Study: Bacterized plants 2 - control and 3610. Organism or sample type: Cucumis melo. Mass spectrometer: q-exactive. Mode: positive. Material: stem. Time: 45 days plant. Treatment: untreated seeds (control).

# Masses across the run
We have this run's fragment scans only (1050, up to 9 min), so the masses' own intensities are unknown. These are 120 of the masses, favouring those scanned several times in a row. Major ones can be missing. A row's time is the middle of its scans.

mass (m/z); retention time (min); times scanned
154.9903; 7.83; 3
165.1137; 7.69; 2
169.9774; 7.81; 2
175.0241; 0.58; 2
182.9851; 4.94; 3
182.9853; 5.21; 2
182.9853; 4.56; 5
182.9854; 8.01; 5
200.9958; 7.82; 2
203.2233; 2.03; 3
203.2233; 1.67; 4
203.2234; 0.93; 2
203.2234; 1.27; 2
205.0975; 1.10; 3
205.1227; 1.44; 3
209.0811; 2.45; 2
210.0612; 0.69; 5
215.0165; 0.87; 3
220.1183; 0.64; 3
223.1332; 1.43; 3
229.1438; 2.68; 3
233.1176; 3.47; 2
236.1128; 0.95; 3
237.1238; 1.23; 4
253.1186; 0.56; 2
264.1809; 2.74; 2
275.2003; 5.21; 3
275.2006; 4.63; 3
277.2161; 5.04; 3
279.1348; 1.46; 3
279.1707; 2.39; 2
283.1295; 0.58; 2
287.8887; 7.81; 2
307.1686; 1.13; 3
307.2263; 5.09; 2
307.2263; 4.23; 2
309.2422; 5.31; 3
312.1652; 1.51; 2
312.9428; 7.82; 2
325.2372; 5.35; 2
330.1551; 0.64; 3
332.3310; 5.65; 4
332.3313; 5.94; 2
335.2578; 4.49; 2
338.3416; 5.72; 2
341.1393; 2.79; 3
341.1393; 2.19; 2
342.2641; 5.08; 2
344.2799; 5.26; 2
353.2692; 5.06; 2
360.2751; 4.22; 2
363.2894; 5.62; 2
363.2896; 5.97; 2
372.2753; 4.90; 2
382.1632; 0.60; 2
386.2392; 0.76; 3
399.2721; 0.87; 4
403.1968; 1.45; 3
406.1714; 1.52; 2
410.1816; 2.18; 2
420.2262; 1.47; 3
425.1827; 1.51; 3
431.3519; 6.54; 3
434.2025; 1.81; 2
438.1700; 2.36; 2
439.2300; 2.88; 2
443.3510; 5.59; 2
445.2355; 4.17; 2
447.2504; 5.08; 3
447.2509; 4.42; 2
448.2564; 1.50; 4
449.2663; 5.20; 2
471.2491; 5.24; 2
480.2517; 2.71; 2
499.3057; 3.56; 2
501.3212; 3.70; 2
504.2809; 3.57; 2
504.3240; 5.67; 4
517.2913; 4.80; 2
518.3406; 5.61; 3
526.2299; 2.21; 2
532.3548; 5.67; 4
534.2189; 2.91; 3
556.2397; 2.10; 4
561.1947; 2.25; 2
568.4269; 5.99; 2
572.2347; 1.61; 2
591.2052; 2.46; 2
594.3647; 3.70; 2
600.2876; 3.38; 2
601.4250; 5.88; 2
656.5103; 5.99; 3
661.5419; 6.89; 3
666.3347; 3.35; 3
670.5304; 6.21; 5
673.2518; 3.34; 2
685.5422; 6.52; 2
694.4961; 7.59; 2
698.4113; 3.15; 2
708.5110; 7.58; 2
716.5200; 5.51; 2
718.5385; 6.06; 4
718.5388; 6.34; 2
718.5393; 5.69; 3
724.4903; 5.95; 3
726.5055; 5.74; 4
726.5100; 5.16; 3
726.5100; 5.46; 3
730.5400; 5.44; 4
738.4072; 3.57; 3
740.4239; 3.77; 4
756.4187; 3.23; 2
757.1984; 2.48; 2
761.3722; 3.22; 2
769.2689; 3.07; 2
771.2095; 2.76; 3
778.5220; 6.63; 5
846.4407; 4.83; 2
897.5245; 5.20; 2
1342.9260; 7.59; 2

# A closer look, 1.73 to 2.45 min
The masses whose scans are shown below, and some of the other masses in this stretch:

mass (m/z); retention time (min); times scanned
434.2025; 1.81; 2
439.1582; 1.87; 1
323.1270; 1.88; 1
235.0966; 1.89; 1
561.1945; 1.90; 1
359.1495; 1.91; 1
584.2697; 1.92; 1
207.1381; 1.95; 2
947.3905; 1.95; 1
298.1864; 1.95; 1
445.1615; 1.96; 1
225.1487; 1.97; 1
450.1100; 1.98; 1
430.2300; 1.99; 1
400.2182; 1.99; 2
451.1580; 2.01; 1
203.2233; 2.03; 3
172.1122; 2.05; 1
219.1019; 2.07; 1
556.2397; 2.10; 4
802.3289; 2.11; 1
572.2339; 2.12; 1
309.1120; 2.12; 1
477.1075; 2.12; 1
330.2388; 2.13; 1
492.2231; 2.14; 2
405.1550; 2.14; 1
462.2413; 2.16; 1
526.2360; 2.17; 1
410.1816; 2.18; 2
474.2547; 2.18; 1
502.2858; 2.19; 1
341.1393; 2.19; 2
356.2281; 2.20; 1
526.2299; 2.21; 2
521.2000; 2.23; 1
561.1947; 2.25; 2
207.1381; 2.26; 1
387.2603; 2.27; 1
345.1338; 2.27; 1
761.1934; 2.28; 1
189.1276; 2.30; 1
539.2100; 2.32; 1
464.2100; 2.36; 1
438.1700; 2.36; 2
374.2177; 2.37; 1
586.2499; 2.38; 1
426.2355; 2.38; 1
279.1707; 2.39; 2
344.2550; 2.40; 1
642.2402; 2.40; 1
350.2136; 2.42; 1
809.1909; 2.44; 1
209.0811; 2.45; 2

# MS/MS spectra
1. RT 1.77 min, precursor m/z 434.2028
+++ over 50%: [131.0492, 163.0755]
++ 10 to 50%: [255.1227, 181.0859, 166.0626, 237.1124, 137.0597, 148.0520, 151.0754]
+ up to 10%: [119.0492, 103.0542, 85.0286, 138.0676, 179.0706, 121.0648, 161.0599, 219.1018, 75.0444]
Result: [M+NH4]+ of C19H28O10; a weak lead is COc1cc(C=CCO)ccc1OC(CO)COC1OC(CO)C(O)C(O)C1O or something close to it. Confidence 0.52.
Structure candidates for C19H28O10 [M+NH4]+, most likely first: COc1cc(C=CCO)ccc1OC(CO)COC1OC(CO)C(O)C(O)C1O (0.28); COc1cc(C=CCOC(CO)COC2OC(CO)C(O)C(O)C2O)ccc1O (0.13); not listed (0.59)
Peak formulas, by exact mass: m/z 85.0286 C4H5O2+; m/z 103.0542 C8H7+; m/z 119.0492 C8H7O+; m/z 121.0648 C8H9O+; m/z 131.0492 C9H7O+; m/z 137.0597 C8H9O2+; m/z 148.0520 C9H8O2+•; m/z 151.0754 C9H11O2+; m/z 161.0599 C10H9O2+; m/z 163.0755 C10H11O2+; m/z 166.0626 C9H10O3+•; m/z 179.0706 C10H11O3+; m/z 181.0859 C10H13O3+; m/z 219.1018 C13H15O3+; m/z 237.1124 C13H17O4+; m/z 255.1227 C13H19O5+

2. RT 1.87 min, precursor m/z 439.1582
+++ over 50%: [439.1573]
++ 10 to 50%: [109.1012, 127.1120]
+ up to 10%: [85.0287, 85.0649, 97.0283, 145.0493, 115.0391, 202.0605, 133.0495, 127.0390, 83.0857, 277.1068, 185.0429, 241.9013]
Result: Appears at about the same time as scan 1, and the two masses fit one molecule, C19H28O10, as [M+NH4]+ there and [M+Na]+ here. So this ion is probably C19H28NaO10+.
Peak formulas, by exact mass: m/z 83.0857 C6H11+; m/z 85.0287 C4H5O2+; m/z 85.0649 C5H9O+; m/z 97.0283 C5H5O2+; m/z 109.1012 C8H13+; m/z 115.0391 C5H7O3+; m/z 127.0390 C6H7O3+; m/z 127.1120 C8H15O+; m/z 133.0495 C5H9O4+; m/z 145.0493 C6H9O4+; m/z 202.0605 C10H11NaO3+•; m/z 277.1068 C15H17O5+; m/z 439.1573 C19H28NaO10+ precursor

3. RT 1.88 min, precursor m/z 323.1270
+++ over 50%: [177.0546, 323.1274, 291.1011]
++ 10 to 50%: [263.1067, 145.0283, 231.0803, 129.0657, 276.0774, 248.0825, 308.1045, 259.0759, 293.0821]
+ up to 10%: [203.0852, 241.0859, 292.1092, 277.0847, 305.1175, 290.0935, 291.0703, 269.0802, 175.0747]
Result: Tentative composition C20H19O4+. Confidence 0.69.
Peak formulas, by exact mass: m/z 145.0283 C9H5O2+; m/z 177.0546 C10H9O3+; m/z 203.0852 C16H11+; m/z 231.0803 C17H11O+ (C3H8O3 lost); m/z 241.0859 C15H13O3+ (C5H6O lost); m/z 248.0825 C17H12O2+•; m/z 259.0759 C18H11O2+; m/z 263.1067 C18H15O2+ (C2H4O2 lost); m/z 276.0774 C18H12O3+•; m/z 277.0847 C18H13O3+ (C2H6O lost); m/z 291.1011 C19H15O3+ (CH4O lost); m/z 293.0821 C18H13O4+ (C2H6 lost); m/z 305.1175 C20H17O3+ (H2O lost); m/z 308.1045 C19H16O4+•; m/z 323.1274 C20H19O4+ precursor

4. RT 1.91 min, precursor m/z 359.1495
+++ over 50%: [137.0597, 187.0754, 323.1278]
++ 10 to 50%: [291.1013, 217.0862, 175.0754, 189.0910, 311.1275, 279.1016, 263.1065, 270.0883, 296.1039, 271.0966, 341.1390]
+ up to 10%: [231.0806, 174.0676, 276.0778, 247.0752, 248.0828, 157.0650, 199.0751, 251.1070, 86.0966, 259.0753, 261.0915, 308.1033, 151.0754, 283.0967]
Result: Neutral formula C20H22O6 ([M+H]+); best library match pinoresinol, SMILES COc1cc(C2OCC3C(c4ccc(O)c(OC)c4)OCC23)ccc1O. No standard was run, so an isomer is possible.
Peak formulas, by exact mass: m/z 137.0597 C8H9O2+; m/z 151.0754 C9H11O2+; m/z 157.0650 C11H9O+; m/z 175.0754 C11H11O2+; m/z 187.0754 C12H11O2+; m/z 189.0910 C12H13O2+; m/z 199.0751 C13H11O2+; m/z 217.0862 C13H13O3+; m/z 231.0806 C17H11O+; m/z 247.0752 C17H11O2+; m/z 251.1070 C17H15O2+; m/z 259.0753 C18H11O2+; m/z 263.1065 C18H15O2+; m/z 270.0883 C16H14O4+•; m/z 271.0966 C16H15O4+ (C4H8O2 lost); m/z 279.1016 C18H15O3+; m/z 283.0967 C17H15O4+ (C3H8O2 lost); m/z 291.1013 C19H15O3+; m/z 296.1039 C18H16O4+•; m/z 311.1275 C19H19O4+ (CH4O2 lost); m/z 323.1278 C20H19O4+ (2 H2O lost); m/z 341.1390 C20H21O5+ (H2O lost)

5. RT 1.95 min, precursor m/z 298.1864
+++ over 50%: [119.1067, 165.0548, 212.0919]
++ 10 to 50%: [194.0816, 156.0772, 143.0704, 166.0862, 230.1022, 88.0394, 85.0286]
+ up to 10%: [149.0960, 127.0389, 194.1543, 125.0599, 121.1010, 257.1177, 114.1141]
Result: By mass alone: 119.1067 C6H15O2+, 88.0394 C3H6NO2+, 85.0286 C4H5O2+.

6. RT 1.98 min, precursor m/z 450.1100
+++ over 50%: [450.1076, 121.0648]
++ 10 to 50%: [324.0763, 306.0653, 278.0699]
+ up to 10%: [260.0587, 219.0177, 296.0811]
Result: Formula candidates: C21H21N3NaO5S+, score 0.74. If C21H21N3NaO5S+: fragment formulas: 260.0587 C10H14NO5S+, 121.0648 C8H9O+.

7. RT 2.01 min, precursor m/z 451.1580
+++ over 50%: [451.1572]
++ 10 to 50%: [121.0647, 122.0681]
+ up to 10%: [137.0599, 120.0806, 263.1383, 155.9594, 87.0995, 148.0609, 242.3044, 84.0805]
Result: By mass alone: 120.0806 C8H10N+, 84.0805 C5H10N+. Formula candidates: C17H27N2O12+, score 0.17.

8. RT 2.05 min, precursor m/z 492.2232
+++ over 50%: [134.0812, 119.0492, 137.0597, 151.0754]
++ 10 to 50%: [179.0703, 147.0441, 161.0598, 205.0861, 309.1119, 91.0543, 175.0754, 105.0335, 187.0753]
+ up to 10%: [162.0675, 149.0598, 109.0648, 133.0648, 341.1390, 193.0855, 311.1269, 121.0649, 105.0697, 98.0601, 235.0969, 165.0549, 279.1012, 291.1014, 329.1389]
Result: Formula candidates: C25H34NO9+, score 0.62. Top candidate: [M+NH4]+ of C25H30O9. If C25H34NO9+: peaks explained: 341.1390 C20H21O5+, 311.1269 C19H19O4+, 235.0969 C13H15O4+, 205.0861 C12H13O3+, 193.0855 C11H13O3+, 187.0753 C12H11O2+, 179.0703 C10H11O3+, 175.0754 C11H11O2+, 165.0549 C9H9O3+, 161.0598 C10H9O2+, 151.0754 C9H11O2+, 149.0598 C9H9O2+, 147.0441 C9H7O2+, 137.0597 C8H9O2+, 133.0648 C9H9O+, 121.0649 C8H9O+, 119.0492 C8H7O+, 109.0648 C7H9O+, 105.0697 C8H9+, 105.0335 C7H5O+, 91.0543 C7H7+.

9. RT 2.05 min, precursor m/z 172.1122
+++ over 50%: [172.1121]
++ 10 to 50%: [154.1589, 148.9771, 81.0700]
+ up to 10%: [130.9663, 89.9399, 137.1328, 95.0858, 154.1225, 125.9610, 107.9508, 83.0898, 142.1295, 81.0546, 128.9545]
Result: Likely inorganic or metal-containing ion. A better scan would help confirm this. Confidence 0.78.

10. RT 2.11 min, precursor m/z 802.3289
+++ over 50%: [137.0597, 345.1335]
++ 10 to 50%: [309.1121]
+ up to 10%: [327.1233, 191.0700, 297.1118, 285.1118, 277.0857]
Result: Tentative composition C40H52NO16+. Confidence 0.65.
Structure candidates for C40H48O16 [M+NH4]+, most likely first: COc1cc(C(O)C(CO)Oc2ccc(C(O)C(CO)Oc3ccc(C4Oc5c(OC)cc(C(O)C(O)CO)cc5C4CO)cc3OC)cc2OC)ccc1O (in silico) (0.16); not listed (0.84)
Peak formulas, by exact mass: m/z 137.0597 C8H9O2+; m/z 191.0700 C11H11O3+; m/z 285.1118 C17H17O4+; m/z 297.1118 C18H17O4+; m/z 309.1121 C19H17O4+; m/z 327.1233 C19H19O5+; m/z 345.1335 C19H21O6+

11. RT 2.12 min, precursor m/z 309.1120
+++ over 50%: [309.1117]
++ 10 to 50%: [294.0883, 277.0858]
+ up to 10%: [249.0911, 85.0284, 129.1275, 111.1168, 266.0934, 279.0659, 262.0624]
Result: Tentative composition C19H17O4+. Confidence 0.60.
Structure candidates, most likely first: 2-hydroxy-1,7,8-trimethoxypyrene, COc1cc2ccc3cc(O)c(OC)c4ccc(c1OC)c2c34 as [M+H]+ (0.07); COc1cc(-c2cc(CO)cc3cc(OC)c(O)cc23)ccc1O as [M+H-H2O]+ (0.03); not listed (0.90)
Peak formulas, by exact mass: m/z 85.0284 C4H5O2+; m/z 249.0911 C17H13O2+ (C2H4O2 lost); m/z 277.0858 C18H13O3+ (CH4O lost); m/z 294.0883 C18H14O4+•; m/z 309.1117 C19H17O4+ precursor

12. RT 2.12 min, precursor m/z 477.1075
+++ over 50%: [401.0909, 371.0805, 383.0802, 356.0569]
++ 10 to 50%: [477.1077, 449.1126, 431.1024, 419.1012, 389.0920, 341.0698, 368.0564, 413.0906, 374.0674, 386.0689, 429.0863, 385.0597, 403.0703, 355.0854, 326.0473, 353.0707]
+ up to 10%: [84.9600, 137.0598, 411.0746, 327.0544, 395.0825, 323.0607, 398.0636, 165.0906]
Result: Mass differences fit CO to 449.1126, CH2O2 to 431.1024, CH2O2 + H2O to 413.0906. Formula candidates: C15H25O17+, score 0.35; C28H17N2O6+, score 0.17; C19H25O12S+, score 0.12.

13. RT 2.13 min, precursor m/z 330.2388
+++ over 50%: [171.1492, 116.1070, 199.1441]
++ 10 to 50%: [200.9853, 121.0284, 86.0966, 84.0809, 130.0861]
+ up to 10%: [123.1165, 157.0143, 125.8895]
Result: Tentative composition C16H32N3O4+. Confidence 0.71.
Structure candidates for C16H31N3O4 [M+H]+, most likely first: Val-Val-Ile, CCC(C)C(NC(=O)C(NC(=O)C(N)C(C)C)C(C)C)C(=O)O (0.06); Val-Val-Leu, CC(C)CC(NC(=O)C(NC(=O)C(N)C(C)C)C(C)C)C(=O)O (0.04); CCC(NC(=O)C(N)C(C)CC)C(=O)NC(CC(C)C)C(=O)O (in silico) (0.04); not listed (0.86)
Peak formulas, by exact mass: m/z 84.0809 C5H10N+; m/z 86.0966 C5H12N+; m/z 116.1070 C6H14NO+; m/z 121.0284 C7H5O2+; m/z 123.1165 C9H15+; m/z 130.0861 C6H12NO2+; m/z 171.1492 C9H19N2O+; m/z 199.1441 C10H19N2O2+

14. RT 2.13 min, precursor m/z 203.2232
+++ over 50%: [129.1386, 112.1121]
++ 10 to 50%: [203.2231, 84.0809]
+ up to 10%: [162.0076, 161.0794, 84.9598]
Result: Tentatively Spermine, NCCCNCCCCNCCCN (C10H26N4, [M+H]+). This spectrum alone may not be enough to confirm it. Confidence 0.51.
Structure candidates for C10H26N4 [M+H]+, most likely first: Spermine, NCCCNCCCCNCCCN (0.51); not listed (0.49)
Peak formulas, by exact mass: m/z 84.0809 C5H10N+; m/z 129.1386 C7H17N2+ (C3H10N2 lost); m/z 203.2231 C10H27N4+ precursor

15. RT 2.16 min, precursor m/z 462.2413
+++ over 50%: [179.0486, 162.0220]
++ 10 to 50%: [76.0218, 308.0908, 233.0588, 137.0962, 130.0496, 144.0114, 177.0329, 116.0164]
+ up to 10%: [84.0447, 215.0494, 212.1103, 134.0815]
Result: By mass alone: 130.0496 C5H8NO3+. Formula candidates: C24H36N3O4S+, score 0.11.

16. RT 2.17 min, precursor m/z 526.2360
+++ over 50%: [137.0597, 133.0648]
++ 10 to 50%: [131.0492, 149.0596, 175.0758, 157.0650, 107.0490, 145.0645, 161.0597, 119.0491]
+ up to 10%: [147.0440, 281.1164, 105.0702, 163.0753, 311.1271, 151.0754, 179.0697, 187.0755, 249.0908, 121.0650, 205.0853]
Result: By mass alone: 105.0702 C8H9+. Formula candidates: C29H37NO6P+, score 0.16.

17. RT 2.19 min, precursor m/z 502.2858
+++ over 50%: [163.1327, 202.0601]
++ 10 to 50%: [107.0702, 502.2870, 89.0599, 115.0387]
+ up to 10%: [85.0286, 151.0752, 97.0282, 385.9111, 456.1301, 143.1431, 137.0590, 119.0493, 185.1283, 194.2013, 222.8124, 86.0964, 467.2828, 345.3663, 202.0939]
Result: By mass alone: 163.1327 C8H19O3+, 115.0387 C5H7O3+, 107.0702 C4H11O3+, 89.0599 C4H9O2+, 85.0286 C4H5O2+.

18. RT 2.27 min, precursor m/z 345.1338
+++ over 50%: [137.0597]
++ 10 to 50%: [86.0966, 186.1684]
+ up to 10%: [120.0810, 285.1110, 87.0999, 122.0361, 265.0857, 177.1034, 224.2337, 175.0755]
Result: By mass alone: 120.0810 C8H10N+, 86.0966 C5H12N+.

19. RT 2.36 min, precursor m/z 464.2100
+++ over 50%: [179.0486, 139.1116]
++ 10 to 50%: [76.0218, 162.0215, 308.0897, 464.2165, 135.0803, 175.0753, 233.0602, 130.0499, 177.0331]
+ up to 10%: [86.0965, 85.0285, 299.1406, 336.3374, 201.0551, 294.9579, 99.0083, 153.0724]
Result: Likely 4-hydroxynonenal glutathione, CCCCCC(O)C(CC=O)SCC(NC(=O)CCC(N)C(=O)O)C(=O)NCC(=O)O or a close isomer (C19H33N3O8S, [M+H]+). Confidence 0.89. Likely class: Carboxylic acids and derivatives.
Peak formulas, by exact mass: m/z 76.0218 C2H6NS+; m/z 85.0285 C4H5O2+; m/z 86.0965 C5H12N+; m/z 99.0083 C4H3O3+; m/z 130.0499 C5H8NO3+; m/z 135.0803 C9H11O+; m/z 139.1116 C9H15O+; m/z 153.0724 C9H13S+; m/z 162.0215 C5H8NO3S+; m/z 175.0753 C11H11O2+; m/z 308.0897 C10H18N3O6S+

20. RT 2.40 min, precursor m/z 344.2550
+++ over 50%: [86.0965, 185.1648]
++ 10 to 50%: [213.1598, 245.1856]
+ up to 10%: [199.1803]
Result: [M+H]+ of C17H33N3O4; a weak lead is Val-Leu-Ile, CCC(C)C(NC(=O)C(CC(C)C)NC(=O)C(N)C(C)C)C(=O)O or something close to it. Confidence 0.51.
Peak formulas, by exact mass: m/z 86.0965 C5H12N+; m/z 185.1648 C10H21N2O+; m/z 199.1803 C11H23N2O+; m/z 213.1598 C11H21N2O2+; m/z 245.1856 C12H25N2O3+ (C5H9NO lost)

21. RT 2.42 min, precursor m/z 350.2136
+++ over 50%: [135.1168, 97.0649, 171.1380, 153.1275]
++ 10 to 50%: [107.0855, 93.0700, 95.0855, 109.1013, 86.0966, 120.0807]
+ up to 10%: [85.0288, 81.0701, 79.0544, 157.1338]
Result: By mass alone: 135.1168 C10H15+, 120.0807 C8H10N+, 109.1013 C8H13+, 107.0855 C8H11+, 95.0855 C7H11+, 93.0700 C7H9+, 86.0966 C5H12N+, 85.0288 C4H5O2+. Formula candidates: C23H28NO2+, score 0.37.

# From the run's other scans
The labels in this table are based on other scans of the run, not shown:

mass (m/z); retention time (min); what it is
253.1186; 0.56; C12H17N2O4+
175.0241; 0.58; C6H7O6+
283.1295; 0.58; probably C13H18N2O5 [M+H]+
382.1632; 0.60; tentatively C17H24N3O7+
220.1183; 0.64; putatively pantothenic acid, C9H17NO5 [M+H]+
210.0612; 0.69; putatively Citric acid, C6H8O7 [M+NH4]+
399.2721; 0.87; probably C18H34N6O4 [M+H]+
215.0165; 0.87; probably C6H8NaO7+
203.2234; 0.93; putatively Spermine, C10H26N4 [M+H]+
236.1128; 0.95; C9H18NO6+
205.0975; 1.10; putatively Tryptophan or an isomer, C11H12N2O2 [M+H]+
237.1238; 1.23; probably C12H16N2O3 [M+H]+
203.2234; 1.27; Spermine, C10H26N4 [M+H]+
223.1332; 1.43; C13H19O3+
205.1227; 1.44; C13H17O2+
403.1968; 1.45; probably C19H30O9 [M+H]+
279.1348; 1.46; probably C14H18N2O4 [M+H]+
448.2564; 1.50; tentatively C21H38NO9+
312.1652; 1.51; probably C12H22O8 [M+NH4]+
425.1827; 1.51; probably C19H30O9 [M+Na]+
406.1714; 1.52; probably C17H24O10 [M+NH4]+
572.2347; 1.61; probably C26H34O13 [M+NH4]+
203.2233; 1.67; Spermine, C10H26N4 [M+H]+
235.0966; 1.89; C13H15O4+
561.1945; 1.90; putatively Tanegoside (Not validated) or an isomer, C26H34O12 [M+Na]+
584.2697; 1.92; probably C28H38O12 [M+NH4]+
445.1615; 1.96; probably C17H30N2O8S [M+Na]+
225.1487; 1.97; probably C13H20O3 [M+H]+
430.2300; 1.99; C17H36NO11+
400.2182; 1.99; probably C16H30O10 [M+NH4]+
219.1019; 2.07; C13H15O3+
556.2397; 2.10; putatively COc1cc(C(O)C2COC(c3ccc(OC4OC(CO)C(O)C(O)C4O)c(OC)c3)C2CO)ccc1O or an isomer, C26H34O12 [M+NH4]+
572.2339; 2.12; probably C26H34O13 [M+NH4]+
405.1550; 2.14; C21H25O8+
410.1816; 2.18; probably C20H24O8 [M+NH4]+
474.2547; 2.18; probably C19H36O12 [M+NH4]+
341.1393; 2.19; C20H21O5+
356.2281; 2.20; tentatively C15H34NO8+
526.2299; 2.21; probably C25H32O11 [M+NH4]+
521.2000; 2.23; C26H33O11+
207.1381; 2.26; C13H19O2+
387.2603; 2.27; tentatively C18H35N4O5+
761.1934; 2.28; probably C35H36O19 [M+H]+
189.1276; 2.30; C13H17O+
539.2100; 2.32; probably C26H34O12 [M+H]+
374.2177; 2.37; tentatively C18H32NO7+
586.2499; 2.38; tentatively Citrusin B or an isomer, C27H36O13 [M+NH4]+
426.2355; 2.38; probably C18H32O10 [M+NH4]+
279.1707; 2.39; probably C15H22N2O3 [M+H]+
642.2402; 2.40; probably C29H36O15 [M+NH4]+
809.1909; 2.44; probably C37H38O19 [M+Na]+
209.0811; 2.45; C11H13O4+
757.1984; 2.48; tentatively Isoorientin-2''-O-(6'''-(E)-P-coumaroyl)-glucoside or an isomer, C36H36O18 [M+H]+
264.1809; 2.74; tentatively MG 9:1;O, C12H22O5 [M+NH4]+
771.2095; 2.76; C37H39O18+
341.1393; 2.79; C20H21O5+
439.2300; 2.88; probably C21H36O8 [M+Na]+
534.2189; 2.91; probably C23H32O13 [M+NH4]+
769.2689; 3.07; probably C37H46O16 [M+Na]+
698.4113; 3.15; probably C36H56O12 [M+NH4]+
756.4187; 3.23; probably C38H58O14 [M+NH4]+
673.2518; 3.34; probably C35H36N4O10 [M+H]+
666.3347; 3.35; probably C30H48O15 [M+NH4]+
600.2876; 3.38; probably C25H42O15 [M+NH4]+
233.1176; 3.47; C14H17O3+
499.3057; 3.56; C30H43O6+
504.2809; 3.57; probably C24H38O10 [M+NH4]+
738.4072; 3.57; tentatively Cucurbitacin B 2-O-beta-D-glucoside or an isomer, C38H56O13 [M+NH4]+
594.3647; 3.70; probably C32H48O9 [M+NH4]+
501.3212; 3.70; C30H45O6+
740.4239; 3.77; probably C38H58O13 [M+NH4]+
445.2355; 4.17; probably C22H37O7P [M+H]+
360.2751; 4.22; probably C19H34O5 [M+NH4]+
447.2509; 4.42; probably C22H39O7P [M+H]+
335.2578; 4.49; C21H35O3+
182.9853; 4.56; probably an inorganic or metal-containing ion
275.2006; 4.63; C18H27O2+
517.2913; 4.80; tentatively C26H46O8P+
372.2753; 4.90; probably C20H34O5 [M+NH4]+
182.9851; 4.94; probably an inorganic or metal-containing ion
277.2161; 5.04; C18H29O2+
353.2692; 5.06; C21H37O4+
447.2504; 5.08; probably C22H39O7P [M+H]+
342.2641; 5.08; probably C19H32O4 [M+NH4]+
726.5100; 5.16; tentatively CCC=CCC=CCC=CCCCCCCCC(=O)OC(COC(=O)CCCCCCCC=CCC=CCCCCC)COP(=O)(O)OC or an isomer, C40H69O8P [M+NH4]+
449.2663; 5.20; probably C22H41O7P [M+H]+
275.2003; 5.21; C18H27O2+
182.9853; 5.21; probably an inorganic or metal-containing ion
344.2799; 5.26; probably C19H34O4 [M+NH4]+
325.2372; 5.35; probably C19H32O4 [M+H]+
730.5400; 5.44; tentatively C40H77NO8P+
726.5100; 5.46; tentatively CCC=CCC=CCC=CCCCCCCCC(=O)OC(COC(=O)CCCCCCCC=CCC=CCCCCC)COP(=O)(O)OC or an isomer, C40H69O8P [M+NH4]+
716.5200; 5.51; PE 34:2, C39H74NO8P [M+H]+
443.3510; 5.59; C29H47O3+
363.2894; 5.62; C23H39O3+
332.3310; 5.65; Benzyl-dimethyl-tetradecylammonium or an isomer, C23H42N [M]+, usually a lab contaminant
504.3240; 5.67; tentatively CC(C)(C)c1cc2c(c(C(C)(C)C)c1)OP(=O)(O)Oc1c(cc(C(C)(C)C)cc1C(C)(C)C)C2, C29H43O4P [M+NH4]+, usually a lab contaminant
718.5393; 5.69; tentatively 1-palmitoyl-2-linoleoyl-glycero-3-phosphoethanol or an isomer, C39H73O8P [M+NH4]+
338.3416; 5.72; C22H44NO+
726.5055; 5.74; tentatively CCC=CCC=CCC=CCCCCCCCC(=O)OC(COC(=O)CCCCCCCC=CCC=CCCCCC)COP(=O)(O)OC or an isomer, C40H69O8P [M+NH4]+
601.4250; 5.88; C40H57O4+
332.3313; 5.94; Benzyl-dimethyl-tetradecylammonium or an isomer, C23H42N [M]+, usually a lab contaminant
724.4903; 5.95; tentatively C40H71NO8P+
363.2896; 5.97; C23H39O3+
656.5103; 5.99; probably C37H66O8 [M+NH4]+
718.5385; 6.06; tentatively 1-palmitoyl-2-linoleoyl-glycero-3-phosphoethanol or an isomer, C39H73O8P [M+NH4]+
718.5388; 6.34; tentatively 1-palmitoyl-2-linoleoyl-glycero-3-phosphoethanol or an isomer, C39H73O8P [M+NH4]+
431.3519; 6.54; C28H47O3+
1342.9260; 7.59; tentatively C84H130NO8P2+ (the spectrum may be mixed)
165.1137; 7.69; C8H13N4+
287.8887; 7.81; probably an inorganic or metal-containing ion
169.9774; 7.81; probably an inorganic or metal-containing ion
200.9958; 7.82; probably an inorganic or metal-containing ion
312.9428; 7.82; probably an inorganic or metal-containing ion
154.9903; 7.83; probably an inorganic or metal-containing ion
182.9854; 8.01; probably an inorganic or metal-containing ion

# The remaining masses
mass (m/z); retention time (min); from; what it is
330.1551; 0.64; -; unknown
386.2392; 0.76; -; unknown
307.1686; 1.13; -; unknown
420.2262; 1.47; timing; probably [M+NH4]+ of the molecule that gives 403.1968 (C19H30O9)
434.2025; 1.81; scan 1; tentatively COc1cc(C=CCO)ccc1OC(CO)COC1OC(CO)C(O)C(O)C1O or an isomer, C19H28O10 [M+NH4]+
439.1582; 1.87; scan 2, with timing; probably [M+Na]+ of the molecule that gives 434.2025 (tentatively COc1cc(C=CCO)ccc1OC(CO)COC1OC(CO)C(O)C(O)C1O or an isomer)
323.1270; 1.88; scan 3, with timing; probably [M+H-2H2O]+ of the molecule that gives 359.1495 (putatively pinoresinol)
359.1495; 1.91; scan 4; putatively pinoresinol, C20H22O6 [M+H]+
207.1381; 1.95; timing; probably [M+H-H2O]+ of the molecule that gives 225.1487 (C13H20O3)
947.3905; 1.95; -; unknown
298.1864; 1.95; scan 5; unknown
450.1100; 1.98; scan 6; unknown
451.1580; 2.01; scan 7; unknown
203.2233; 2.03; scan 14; tentatively Spermine, C10H26N4 [M+H]+
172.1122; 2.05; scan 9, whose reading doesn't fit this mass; unknown
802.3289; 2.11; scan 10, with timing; probably [2M+NH4]+ of the molecule that gives 410.1816 (C20H24O8)
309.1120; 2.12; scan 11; tentatively C19H17O4+
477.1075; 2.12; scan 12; unknown
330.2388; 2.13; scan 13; tentatively C16H32N3O4+
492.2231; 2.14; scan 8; unknown
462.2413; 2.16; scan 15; unknown
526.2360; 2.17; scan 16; unknown
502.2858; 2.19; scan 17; unknown
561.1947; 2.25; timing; probably [M+Na]+ of the molecule that gives 539.2100 (C26H34O12)
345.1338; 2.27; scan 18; unknown
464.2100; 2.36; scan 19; likely 4-hydroxynonenal glutathione or an isomer, C19H33N3O8S [M+H]+
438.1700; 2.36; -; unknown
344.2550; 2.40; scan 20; tentatively Val-Leu-Ile or an isomer, C17H33N3O4 [M+H]+
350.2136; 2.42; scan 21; unknown
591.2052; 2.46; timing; probably [M+Na]+ of the molecule that gives 586.2499 (tentatively Citrusin B or an isomer)
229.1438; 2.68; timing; probably [M+H-H2O]+ of the molecule that gives 264.1809 (tentatively MG 9:1;O)
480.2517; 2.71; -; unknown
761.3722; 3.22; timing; probably [M+Na]+ of the molecule that gives 756.4187 (C38H58O14)
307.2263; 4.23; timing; probably [M+H-2H2O]+ of the molecule that gives 360.2751 (C19H34O5)
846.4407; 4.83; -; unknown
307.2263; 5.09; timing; probably [M+H-H2O]+ of the molecule that gives 342.2641 (C19H32O4)
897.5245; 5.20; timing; probably [2M+H]+ of the molecule that gives 449.2663 (C22H41O7P)
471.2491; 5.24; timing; probably [M+Na]+ of the molecule that gives 449.2663 (C22H41O7P)
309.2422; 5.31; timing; probably [M+H-H2O]+ of the molecule that gives 344.2799 (C19H34O4)
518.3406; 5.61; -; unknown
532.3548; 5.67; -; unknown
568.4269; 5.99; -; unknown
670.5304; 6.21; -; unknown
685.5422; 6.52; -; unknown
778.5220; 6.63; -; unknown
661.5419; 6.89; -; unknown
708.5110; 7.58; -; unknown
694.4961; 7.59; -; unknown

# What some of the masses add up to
- At 1.45 min, 2 masses probably come from one molecule, C19H30O9: 403.1968 [M+H]+ and 420.2262 [M+NH4]+.
- At 1.81 min, 2 masses probably come from one molecule, tentatively COc1cc(C=CCO)ccc1OC(CO)COC1OC(CO)C(O)C(O)C1O or an isomer (C19H28O10): 434.2025 [M+NH4]+ and 439.1582 [M+Na]+.
- At 1.91 min, 2 masses probably come from one molecule, putatively pinoresinol (C20H22O6): 359.1495 [M+H]+ and 323.1270 [M+H-2H2O]+.
- At 1.97 min, 2 masses probably come from one molecule, C13H20O3: 225.1487 [M+H]+ and 207.1381 [M+H-H2O]+.
- At 2.18 min, 2 masses probably come from one molecule, C20H24O8: 410.1816 [M+NH4]+ and 802.3289 [2M+NH4]+.
- At 2.32 min, 2 masses probably come from one molecule, C26H34O12: 539.2100 [M+H]+ and 561.1947 [M+Na]+.
- At 2.38 min, 2 masses probably come from one molecule, tentatively Citrusin B or an isomer (C27H36O13): 586.2499 [M+NH4]+ and 591.2052 [M+Na]+.
- At 2.74 min, 2 masses probably come from one molecule, tentatively MG 9:1;O (C12H22O5): 264.1809 [M+NH4]+ and 229.1438 [M+H-H2O]+.
- At 3.23 min, 2 masses probably come from one molecule, C38H58O14: 756.4187 [M+NH4]+ and 761.3722 [M+Na]+.
- At 4.22 min, 2 masses probably come from one molecule, C19H34O5: 360.2751 [M+NH4]+ and 307.2263 [M+H-2H2O]+.
- At 5.08 min, 2 masses probably come from one molecule, C19H32O4: 342.2641 [M+NH4]+ and 307.2263 [M+H-H2O]+.
- At 5.20 min, 3 masses probably come from one molecule, C22H41O7P: 449.2663 [M+H]+, 471.2491 [M+Na]+ and 897.5245 [2M+H]+.
- At 5.26 min, 2 masses probably come from one molecule, C19H34O4: 344.2799 [M+NH4]+ and 309.2422 [M+H-H2O]+.